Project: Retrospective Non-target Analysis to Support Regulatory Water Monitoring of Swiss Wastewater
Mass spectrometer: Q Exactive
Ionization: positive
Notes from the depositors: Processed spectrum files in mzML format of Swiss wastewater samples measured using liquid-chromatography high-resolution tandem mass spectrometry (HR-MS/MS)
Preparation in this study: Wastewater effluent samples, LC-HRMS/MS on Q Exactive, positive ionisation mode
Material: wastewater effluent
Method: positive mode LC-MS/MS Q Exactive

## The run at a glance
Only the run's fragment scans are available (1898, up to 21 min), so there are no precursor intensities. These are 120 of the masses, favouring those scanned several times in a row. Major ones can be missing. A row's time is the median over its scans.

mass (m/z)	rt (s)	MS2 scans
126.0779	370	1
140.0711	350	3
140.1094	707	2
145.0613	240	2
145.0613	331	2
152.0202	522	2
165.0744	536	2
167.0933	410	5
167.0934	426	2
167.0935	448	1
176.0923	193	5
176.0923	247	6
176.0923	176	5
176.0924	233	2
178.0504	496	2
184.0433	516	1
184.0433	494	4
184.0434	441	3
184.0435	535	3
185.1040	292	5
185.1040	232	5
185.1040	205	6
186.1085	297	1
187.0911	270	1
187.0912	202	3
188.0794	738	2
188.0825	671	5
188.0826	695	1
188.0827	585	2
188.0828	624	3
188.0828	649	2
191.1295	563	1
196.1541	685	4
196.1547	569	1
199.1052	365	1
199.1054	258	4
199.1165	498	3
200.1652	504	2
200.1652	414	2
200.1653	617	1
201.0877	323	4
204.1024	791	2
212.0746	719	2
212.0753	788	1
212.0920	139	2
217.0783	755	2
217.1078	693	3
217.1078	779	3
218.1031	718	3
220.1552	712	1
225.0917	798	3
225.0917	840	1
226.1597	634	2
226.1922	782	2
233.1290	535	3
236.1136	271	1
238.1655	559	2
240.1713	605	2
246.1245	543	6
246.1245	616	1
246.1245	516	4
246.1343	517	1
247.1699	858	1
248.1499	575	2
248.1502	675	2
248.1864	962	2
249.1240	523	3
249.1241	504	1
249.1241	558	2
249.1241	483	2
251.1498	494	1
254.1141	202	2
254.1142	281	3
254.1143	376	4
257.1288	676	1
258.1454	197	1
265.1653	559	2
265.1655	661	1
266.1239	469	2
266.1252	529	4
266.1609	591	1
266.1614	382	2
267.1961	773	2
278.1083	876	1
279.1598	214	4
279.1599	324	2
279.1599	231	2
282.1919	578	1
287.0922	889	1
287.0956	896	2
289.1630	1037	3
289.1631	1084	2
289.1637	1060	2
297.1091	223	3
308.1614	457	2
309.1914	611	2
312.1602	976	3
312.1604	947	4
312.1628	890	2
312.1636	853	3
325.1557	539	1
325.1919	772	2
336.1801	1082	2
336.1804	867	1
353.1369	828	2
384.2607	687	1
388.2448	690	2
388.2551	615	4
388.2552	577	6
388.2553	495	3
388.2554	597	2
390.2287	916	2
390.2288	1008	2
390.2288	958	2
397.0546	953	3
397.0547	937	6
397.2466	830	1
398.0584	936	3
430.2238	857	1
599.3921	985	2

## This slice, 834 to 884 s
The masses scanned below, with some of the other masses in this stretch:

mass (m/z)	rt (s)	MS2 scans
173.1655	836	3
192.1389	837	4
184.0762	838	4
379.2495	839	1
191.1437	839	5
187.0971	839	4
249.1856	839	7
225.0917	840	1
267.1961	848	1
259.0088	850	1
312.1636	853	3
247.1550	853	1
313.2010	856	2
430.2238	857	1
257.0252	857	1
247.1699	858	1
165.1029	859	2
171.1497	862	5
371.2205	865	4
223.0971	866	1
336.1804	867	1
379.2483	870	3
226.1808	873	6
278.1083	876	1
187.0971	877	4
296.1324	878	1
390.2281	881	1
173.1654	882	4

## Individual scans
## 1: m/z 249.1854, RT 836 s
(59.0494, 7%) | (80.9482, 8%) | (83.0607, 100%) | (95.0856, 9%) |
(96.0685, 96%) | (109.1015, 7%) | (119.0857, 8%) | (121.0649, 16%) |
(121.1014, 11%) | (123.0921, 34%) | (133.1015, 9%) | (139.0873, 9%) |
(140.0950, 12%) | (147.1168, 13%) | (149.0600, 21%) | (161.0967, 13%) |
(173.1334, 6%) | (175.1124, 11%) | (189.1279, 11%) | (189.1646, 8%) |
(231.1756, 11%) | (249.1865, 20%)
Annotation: Composition C16H25O2+; not identified further. This scan alone may not settle the call.

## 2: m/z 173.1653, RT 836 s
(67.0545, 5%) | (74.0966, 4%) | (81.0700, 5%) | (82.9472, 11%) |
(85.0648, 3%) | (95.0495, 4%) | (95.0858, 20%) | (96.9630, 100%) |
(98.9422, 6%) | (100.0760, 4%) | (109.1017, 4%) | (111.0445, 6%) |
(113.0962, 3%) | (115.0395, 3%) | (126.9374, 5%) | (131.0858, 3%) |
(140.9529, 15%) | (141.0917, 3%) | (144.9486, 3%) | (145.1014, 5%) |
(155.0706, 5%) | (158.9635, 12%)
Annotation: C9H21N2O+; most likely C9H20N2O as [M+H]+. No structure assigned. Some main peaks are unassigned, so the spectrum may be mixed.

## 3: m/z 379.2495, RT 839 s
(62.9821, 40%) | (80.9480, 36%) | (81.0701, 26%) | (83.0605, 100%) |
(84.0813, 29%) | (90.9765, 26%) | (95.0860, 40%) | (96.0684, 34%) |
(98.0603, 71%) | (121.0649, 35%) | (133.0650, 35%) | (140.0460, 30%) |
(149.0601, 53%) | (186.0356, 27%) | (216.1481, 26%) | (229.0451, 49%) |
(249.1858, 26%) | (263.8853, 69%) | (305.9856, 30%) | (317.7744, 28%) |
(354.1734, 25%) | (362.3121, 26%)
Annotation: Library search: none. No formula scored well. By mass alone: 140.0460 C5H6N3O2+, 121.0649 C8H9O+, 98.0603 C5H8NO+, 95.0860 C7H11+, 84.0813 C5H10N+, 83.0605 C4H7N2+, 81.0701 C6H9+. Commonly read as 84.0813 (lysine or pipecolate immonium), though other structures fit.

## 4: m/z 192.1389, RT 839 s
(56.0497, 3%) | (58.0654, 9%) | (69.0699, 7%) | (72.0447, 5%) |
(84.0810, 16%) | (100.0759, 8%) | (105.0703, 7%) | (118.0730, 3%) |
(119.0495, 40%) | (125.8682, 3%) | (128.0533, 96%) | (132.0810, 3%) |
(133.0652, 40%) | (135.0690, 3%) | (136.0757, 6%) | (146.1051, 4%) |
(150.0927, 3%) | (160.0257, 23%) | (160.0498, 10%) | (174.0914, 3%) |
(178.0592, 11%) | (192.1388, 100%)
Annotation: Composition C12H18NO+; not identified further.

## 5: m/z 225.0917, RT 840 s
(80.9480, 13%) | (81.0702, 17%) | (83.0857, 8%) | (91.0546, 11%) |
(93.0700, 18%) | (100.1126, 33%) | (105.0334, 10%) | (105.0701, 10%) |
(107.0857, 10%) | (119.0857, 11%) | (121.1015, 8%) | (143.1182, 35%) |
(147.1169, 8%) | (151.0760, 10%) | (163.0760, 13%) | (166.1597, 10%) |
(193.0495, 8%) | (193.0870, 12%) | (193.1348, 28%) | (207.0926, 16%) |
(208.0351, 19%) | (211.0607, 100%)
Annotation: Ion formula probably C15H13O2+. This spectrum alone may not be enough to confirm it. Some main peaks are unassigned, so the spectrum may be mixed.

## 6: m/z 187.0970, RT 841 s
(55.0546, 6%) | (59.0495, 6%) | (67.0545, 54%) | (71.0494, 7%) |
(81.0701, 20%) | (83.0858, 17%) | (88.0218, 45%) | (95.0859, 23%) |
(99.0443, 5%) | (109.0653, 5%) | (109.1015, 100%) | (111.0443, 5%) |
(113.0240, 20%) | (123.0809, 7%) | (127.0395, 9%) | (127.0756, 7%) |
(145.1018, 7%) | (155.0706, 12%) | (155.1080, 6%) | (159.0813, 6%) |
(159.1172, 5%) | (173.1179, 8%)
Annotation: C9H15O4+; most likely C9H14O4 as [M+H]+. No structure assigned. Confidence 0.88.
Peak assignments:
- 55.0546 C4H7+
- 59.0495 C3H7O+
- 67.0545 C5H7+
- 71.0494 C4H7O+
- 81.0701 C6H9+
- 83.0858 C6H11+
- 95.0859 C7H11+ (loss of C2H4O4)
- 99.0443 C5H7O2+ (loss of C4H8O2)
- 109.0653 C7H9O+ (loss of C2H6O3)
- 109.1015 C8H13+ (loss of CH2O4)
- 111.0443 C6H7O2+ (loss of C3H8O2)
- 113.0240 C5H5O3+ (loss of C4H10O)
- 123.0809 C8H11O+ (loss of CH2O2 + H2O)
- 127.0395 C6H7O3+ (loss of C3H8O)
- 127.0756 C7H11O2+ (loss of C2H4O2)
- 155.0706 C8H11O3+ (loss of CH4O)

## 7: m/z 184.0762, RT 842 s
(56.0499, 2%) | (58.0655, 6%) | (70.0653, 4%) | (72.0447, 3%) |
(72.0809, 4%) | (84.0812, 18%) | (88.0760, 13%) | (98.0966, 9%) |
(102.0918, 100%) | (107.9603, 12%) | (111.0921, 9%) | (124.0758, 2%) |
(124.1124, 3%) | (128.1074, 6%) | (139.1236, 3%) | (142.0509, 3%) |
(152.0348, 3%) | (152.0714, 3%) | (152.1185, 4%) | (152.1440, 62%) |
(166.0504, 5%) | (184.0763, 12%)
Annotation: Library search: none. No formula scored well. By mass alone: 111.0921 C6H11N2+, 88.0760 C4H10NO+, 58.0655 C3H8N+.

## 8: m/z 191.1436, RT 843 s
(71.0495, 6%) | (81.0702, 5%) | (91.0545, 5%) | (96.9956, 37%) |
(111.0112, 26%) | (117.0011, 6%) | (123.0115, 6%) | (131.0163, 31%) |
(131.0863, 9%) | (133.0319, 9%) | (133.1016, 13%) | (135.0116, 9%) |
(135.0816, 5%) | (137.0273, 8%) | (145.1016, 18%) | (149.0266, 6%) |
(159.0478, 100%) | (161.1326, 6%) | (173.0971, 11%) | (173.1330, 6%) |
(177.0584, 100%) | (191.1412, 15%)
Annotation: Ion formula probably C13H19O+. Some main peaks are unassigned, so the spectrum may be mixed.

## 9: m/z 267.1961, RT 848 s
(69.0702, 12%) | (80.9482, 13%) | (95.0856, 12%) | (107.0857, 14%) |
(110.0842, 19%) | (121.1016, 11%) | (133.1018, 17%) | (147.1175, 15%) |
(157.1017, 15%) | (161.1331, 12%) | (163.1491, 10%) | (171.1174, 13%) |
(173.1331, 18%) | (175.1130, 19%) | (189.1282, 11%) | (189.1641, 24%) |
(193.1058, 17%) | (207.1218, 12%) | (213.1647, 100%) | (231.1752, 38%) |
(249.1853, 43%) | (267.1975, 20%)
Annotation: Composition C16H27O3+; not identified further. Confidence 1.00.
Peak assignments:
- 69.0702 C5H9+
- 95.0856 C7H11+
- 107.0857 C8H11+
- 121.1016 C9H13+
- 133.1018 C10H13+
- 147.1175 C11H15+
- 161.1331 C12H17+
- 163.1491 C12H19+
- 171.1174 C13H15+
- 173.1331 C13H17+
- 189.1282 C13H17O+
- 189.1641 C14H21+ (loss of C2H6O3)
- 213.1647 C16H21+ (loss of 3 H2O)
- 231.1752 C16H23O+ (loss of 2 H2O)
- 249.1853 C16H25O2+ (loss of H2O)
- 267.1975 C16H27O3+ precursor

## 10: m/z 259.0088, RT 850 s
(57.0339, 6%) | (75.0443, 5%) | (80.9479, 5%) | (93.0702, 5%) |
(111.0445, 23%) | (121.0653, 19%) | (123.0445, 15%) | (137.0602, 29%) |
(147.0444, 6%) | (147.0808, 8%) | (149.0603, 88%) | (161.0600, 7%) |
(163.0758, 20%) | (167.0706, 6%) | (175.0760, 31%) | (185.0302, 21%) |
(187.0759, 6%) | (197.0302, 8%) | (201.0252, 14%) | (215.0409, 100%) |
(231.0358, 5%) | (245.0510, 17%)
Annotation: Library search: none. No formula scored well. By mass alone: 57.0339 C3H5O+.

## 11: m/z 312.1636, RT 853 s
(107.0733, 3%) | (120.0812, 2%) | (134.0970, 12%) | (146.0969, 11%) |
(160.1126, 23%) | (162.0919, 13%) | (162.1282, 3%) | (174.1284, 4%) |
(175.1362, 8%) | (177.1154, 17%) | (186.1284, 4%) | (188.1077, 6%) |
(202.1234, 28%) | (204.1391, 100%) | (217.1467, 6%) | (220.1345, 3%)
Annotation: Ion formula probably C16H26NO3S+. Confidence 0.58.
Peak assignments:
- 134.0970 C9H12N+
- 146.0969 C10H12N+
- 160.1126 C11H14N+
- 162.0919 C10H12NO+
- 174.1284 C12H16N+
- 177.1154 C11H15NO+•
- 188.1077 C12H14NO+
- 202.1234 C13H16NO+
- 204.1391 C13H18NO+

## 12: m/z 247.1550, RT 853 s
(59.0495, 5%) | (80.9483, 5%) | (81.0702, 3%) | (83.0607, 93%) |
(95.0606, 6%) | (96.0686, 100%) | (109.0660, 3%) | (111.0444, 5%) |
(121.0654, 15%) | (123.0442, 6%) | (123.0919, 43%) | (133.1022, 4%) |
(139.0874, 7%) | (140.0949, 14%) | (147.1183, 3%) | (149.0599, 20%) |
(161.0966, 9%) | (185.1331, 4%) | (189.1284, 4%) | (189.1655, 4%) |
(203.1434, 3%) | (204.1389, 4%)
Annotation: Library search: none. No formula scored well. By mass alone: 139.0874 C7H11N2O+, 123.0919 C7H11N2+, 95.0606 C5H7N2+, 83.0607 C4H7N2+.

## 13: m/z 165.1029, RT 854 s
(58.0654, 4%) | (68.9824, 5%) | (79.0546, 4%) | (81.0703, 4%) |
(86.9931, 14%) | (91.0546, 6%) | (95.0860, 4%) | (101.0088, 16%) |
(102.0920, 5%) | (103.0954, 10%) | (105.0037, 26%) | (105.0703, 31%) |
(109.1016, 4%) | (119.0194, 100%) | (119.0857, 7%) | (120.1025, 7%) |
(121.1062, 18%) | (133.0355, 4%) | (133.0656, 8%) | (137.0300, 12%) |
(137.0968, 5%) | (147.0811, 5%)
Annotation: Ion formula probably C9H13N2O+. This spectrum alone may not be enough to confirm it.

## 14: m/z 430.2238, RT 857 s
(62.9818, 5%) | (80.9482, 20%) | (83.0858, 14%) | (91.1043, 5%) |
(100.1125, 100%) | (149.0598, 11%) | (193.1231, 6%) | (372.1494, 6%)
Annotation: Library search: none. Candidate ion formulas, none certain: C24H32NO6+, score 0.74. Under C24H32NO6+: assigned ions: 193.1231 C12H17O2+, 149.0598 C9H9O2+, 100.1125 C6H14N+, 83.0858 C6H11+.

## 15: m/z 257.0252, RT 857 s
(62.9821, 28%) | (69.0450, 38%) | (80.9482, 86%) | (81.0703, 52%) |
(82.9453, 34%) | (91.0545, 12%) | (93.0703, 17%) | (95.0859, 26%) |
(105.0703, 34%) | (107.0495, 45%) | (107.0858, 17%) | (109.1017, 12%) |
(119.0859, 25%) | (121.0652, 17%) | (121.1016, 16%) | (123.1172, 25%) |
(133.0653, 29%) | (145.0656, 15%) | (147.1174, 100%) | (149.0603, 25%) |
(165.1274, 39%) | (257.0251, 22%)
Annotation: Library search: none. No formula scored well.

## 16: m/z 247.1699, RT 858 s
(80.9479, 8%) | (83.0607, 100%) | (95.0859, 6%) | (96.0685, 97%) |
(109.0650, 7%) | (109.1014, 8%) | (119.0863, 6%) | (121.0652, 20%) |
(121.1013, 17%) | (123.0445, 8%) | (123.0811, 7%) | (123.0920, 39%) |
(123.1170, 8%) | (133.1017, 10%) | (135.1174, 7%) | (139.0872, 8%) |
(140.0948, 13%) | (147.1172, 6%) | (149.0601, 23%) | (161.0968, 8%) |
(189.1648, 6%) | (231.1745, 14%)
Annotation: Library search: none. No formula scored well. By mass alone: 147.1172 C11H15+, 135.1174 C10H15+, 133.1017 C10H13+, 123.1170 C9H15+, 123.0811 C8H11O+, 123.0445 C7H7O2+, 121.1013 C9H13+, 121.0652 C8H9O+, 119.0863 C9H11+, 109.1014 C8H13+, 109.0650 C7H9O+, 95.0859 C7H11+, 83.0607 C4H7N2+.

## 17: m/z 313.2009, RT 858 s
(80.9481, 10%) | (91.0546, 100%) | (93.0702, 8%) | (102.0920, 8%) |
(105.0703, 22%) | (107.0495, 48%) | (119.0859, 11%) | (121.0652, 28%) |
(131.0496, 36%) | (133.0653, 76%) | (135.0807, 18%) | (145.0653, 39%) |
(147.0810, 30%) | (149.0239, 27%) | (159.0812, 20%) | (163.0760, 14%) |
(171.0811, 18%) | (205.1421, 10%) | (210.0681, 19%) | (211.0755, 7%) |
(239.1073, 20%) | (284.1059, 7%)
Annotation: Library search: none. No formula scored well. By mass alone: 135.0807 C9H11O+, 121.0652 C8H9O+, 119.0859 C9H11+, 107.0495 C7H7O+, 105.0703 C8H9+, 102.0920 C5H12NO+, 93.0702 C7H9+, 91.0546 C7H7+. Commonly read as 91.0546 (benzyl or tropylium), though other structures fit.

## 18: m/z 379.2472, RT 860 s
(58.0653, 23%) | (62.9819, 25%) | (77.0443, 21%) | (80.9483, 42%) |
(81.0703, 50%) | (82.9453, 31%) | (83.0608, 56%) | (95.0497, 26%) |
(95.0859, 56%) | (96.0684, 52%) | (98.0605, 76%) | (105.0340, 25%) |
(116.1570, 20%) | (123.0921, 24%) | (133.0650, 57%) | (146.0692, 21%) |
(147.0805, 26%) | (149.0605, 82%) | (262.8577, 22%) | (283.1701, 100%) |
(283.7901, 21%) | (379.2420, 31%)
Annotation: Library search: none. No formula scored well. By mass alone: 147.0805 C10H11O+, 133.0650 C9H9O+, 123.0921 C7H11N2+, 98.0605 C5H8NO+, 95.0859 C7H11+, 95.0497 C6H7O+, 83.0608 C4H7N2+, 81.0703 C6H9+, 58.0653 C3H8N+.

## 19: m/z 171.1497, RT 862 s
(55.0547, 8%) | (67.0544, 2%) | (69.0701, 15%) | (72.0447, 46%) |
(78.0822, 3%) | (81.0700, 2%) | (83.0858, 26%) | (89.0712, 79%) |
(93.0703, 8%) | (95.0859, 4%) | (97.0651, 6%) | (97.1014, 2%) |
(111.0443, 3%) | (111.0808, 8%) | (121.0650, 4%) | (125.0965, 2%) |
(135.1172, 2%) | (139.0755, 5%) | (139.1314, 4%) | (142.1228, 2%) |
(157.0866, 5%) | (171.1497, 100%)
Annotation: [M+H]+ of C9H18N2O; best candidate, uncertain: 3-Cyclohexyl-1,1-dimethylurea, CN(C)C(=O)NC1CCCCC1. Confidence 0.60.
Ranked candidates for C9H18N2O [M+H]+:
- 3-Cyclohexyl-1,1-dimethylurea, CN(C)C(=O)NC1CCCCC1 (0.60)
- none of these (0.40)
Peak assignments:
- 55.0547 C4H7+
- 69.0701 C5H9+
- 72.0447 C3H6NO+ (loss of C6H13N)
- 83.0858 C6H11+ (loss of C3H8N2O)
- 89.0712 C3H9N2O+ (loss of C6H10)
- 93.0703 C7H9+
- 95.0859 C7H11+ (loss of C2H8N2O)
- 97.0651 C6H9O+ (loss of C3H10N2)
- 111.0808 C7H11O+ (loss of C2H8N2)
- 171.1497 C9H19N2O+ precursor

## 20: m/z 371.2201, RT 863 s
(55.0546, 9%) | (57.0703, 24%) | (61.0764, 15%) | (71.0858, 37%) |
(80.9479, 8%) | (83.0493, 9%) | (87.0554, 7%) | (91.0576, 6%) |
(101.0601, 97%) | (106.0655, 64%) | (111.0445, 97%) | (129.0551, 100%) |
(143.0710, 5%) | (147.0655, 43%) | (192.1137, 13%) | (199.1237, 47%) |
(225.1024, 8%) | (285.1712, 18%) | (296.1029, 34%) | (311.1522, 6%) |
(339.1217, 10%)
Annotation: Ion formula probably C19H27N6O2+. Confidence 0.79.
Peak assignments:
- 55.0546 C4H7+
- 57.0703 C4H9+
- 61.0764 C2H9N2+
- 71.0858 C5H11+
- 83.0493 C5H7O+
- 87.0554 C3H7N2O+
- 101.0601 C5H9O2+
- 106.0655 C7H8N+
- 111.0445 C6H7O2+
- 192.1137 C10H14N3O+
- 199.1237 C13H15N2+
- 225.1024 C14H13N2O+
- 285.1712 C16H21N4O+ (loss of C3H6N2O)
- 311.1522 C17H19N4O2+ (loss of C2H8N2)

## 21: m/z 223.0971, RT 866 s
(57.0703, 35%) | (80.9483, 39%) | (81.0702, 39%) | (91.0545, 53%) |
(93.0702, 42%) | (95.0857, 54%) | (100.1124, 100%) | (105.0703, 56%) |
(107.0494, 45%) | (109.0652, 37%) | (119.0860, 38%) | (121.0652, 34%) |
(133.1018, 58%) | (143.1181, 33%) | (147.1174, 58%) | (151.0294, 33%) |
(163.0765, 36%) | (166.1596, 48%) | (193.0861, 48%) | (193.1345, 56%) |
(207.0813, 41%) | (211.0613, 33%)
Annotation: C12H15O4+; most likely C12H14O4 as [M+H]+. No structure assigned. Confidence 0.93.
Peak assignments:
- 57.0703 C4H9+
- 81.0702 C6H9+
- 91.0545 C7H7+
- 93.0702 C7H9+
- 95.0857 C7H11+
- 105.0703 C8H9+
- 107.0494 C7H7O+
- 109.0652 C7H9O+
- 119.0860 C9H11+
- 121.0652 C8H9O+
- 133.1018 C10H13+ (loss of C2H2O4)
- 163.0765 C10H11O2+ (loss of C2H4O2)
- 193.0861 C11H13O3+ (loss of CH2O)

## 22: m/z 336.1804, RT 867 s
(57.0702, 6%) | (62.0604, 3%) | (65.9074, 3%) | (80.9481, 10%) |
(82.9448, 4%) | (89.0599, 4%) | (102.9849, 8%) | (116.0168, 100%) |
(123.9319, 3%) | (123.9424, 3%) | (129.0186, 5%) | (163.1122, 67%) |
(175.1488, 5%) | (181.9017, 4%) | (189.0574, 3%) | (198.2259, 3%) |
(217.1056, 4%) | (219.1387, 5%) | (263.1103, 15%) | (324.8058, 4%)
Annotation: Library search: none. No formula scored well. By mass alone: 163.1122 C11H15O+, 57.0702 C4H9+.

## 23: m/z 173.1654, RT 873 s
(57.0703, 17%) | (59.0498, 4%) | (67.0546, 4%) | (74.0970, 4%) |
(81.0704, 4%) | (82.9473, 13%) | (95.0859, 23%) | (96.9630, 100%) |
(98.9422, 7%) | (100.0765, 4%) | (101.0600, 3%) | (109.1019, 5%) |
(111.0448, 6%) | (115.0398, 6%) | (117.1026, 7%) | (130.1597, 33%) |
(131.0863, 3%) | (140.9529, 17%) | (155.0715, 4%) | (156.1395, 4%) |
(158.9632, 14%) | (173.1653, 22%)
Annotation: C9H21N2O+; most likely C9H20N2O as [M+H]+. No structure assigned.

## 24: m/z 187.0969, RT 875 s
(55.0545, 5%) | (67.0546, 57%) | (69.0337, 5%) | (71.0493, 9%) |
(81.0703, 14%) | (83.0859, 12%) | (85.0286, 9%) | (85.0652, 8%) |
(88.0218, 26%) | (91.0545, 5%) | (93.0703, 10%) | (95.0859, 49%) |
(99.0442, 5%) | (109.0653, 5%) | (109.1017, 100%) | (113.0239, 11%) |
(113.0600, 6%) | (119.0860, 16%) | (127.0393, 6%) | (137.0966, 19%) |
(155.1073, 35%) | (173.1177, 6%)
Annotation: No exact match. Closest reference: FA 9:2 ([M+H]+ 155.1067), shifted by +31.9898 (+O2). That gives C9H14O4 ([M+H]+). The formula is firmer than the structure.
Peak assignments:
- 55.0545 C4H7+
- 67.0546 C5H7+
- 71.0493 C4H7O+
- 81.0703 C6H9+
- 83.0859 C6H11+
- 85.0652 C5H9O+
- 91.0545 C7H7+
- 93.0703 C7H9+ (loss of C2H6O4)
- 95.0859 C7H11+ (loss of C2H4O4)
- 99.0442 C5H7O2+ (loss of C4H8O2)
- 109.0653 C7H9O+ (loss of C2H6O3)
- 109.1017 C8H13+ (loss of CH2O4)
- 113.0600 C6H9O2+ (loss of C3H6O2)
- 127.0393 C6H7O3+ (loss of C3H8O)

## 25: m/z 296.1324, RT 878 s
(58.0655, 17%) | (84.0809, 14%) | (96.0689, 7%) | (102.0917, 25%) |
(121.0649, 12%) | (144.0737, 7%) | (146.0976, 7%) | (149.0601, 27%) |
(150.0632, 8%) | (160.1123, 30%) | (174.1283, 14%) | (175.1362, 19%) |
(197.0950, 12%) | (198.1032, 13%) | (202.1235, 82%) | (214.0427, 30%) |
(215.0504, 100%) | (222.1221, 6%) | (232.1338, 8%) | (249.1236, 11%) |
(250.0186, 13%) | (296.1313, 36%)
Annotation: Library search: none. No formula scored well. By mass alone: 174.1283 C12H16N+, 160.1123 C11H14N+, 121.0649 C8H9O+, 102.0917 C5H12NO+, 84.0809 C5H10N+, 58.0655 C3H8N+.

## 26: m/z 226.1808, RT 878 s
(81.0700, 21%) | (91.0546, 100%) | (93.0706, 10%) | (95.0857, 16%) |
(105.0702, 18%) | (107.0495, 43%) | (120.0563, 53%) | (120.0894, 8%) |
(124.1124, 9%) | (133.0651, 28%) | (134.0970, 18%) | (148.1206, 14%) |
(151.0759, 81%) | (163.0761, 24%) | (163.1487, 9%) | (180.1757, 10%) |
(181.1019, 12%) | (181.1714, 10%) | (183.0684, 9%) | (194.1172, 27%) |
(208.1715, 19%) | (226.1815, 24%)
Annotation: C13H24NO2+; most likely C13H23NO2 as [M+H]+. No structure assigned.

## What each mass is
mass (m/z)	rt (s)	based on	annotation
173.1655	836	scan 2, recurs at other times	probably C9H20N2O [M+H]+ (the spectrum may be mixed) (perhaps background, or a peak's tail)
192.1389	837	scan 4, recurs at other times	probably C12H18NO+ (perhaps background, or a peak's tail)
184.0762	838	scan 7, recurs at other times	unknown (perhaps background, or a peak's tail)
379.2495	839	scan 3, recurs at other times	unknown (perhaps background, or a peak's tail)
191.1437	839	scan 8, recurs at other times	tentatively C13H19O+ (the spectrum may be mixed) (perhaps background, or a peak's tail)
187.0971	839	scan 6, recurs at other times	probably C9H14O4 [M+H]+ (perhaps background, or a peak's tail)
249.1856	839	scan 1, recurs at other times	probably C16H25O2+ (perhaps background, or a peak's tail)
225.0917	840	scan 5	tentatively C15H13O2+ (the spectrum may be mixed)
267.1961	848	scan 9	C16H27O3+
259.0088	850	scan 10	unknown
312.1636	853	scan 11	tentatively C16H26NO3S+
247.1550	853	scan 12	unknown
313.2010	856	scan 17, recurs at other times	unknown (perhaps background, or a peak's tail)
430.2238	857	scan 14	unknown
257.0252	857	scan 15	unknown
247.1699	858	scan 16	unknown
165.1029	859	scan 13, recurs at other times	tentatively C9H13N2O+ (perhaps background, or a peak's tail)
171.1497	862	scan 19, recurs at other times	tentatively 3-Cyclohexyl-1,1-dimethylurea, C9H18N2O [M+H]+ (perhaps background, or a peak's tail)
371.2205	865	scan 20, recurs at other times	tentatively C19H27N6O2+ (perhaps background, or a peak's tail)
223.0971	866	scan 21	probably C12H14O4 [M+H]+
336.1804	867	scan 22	unknown
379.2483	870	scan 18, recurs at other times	unknown (perhaps background, or a peak's tail)
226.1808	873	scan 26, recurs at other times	probably C13H23NO2 [M+H]+ (perhaps background, or a peak's tail)
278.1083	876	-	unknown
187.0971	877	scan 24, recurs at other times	probably C9H14O4 [M+H]+ (perhaps background, or a peak's tail)
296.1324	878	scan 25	unknown
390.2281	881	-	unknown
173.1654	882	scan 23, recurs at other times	probably C9H20N2O [M+H]+ (perhaps background, or a peak's tail)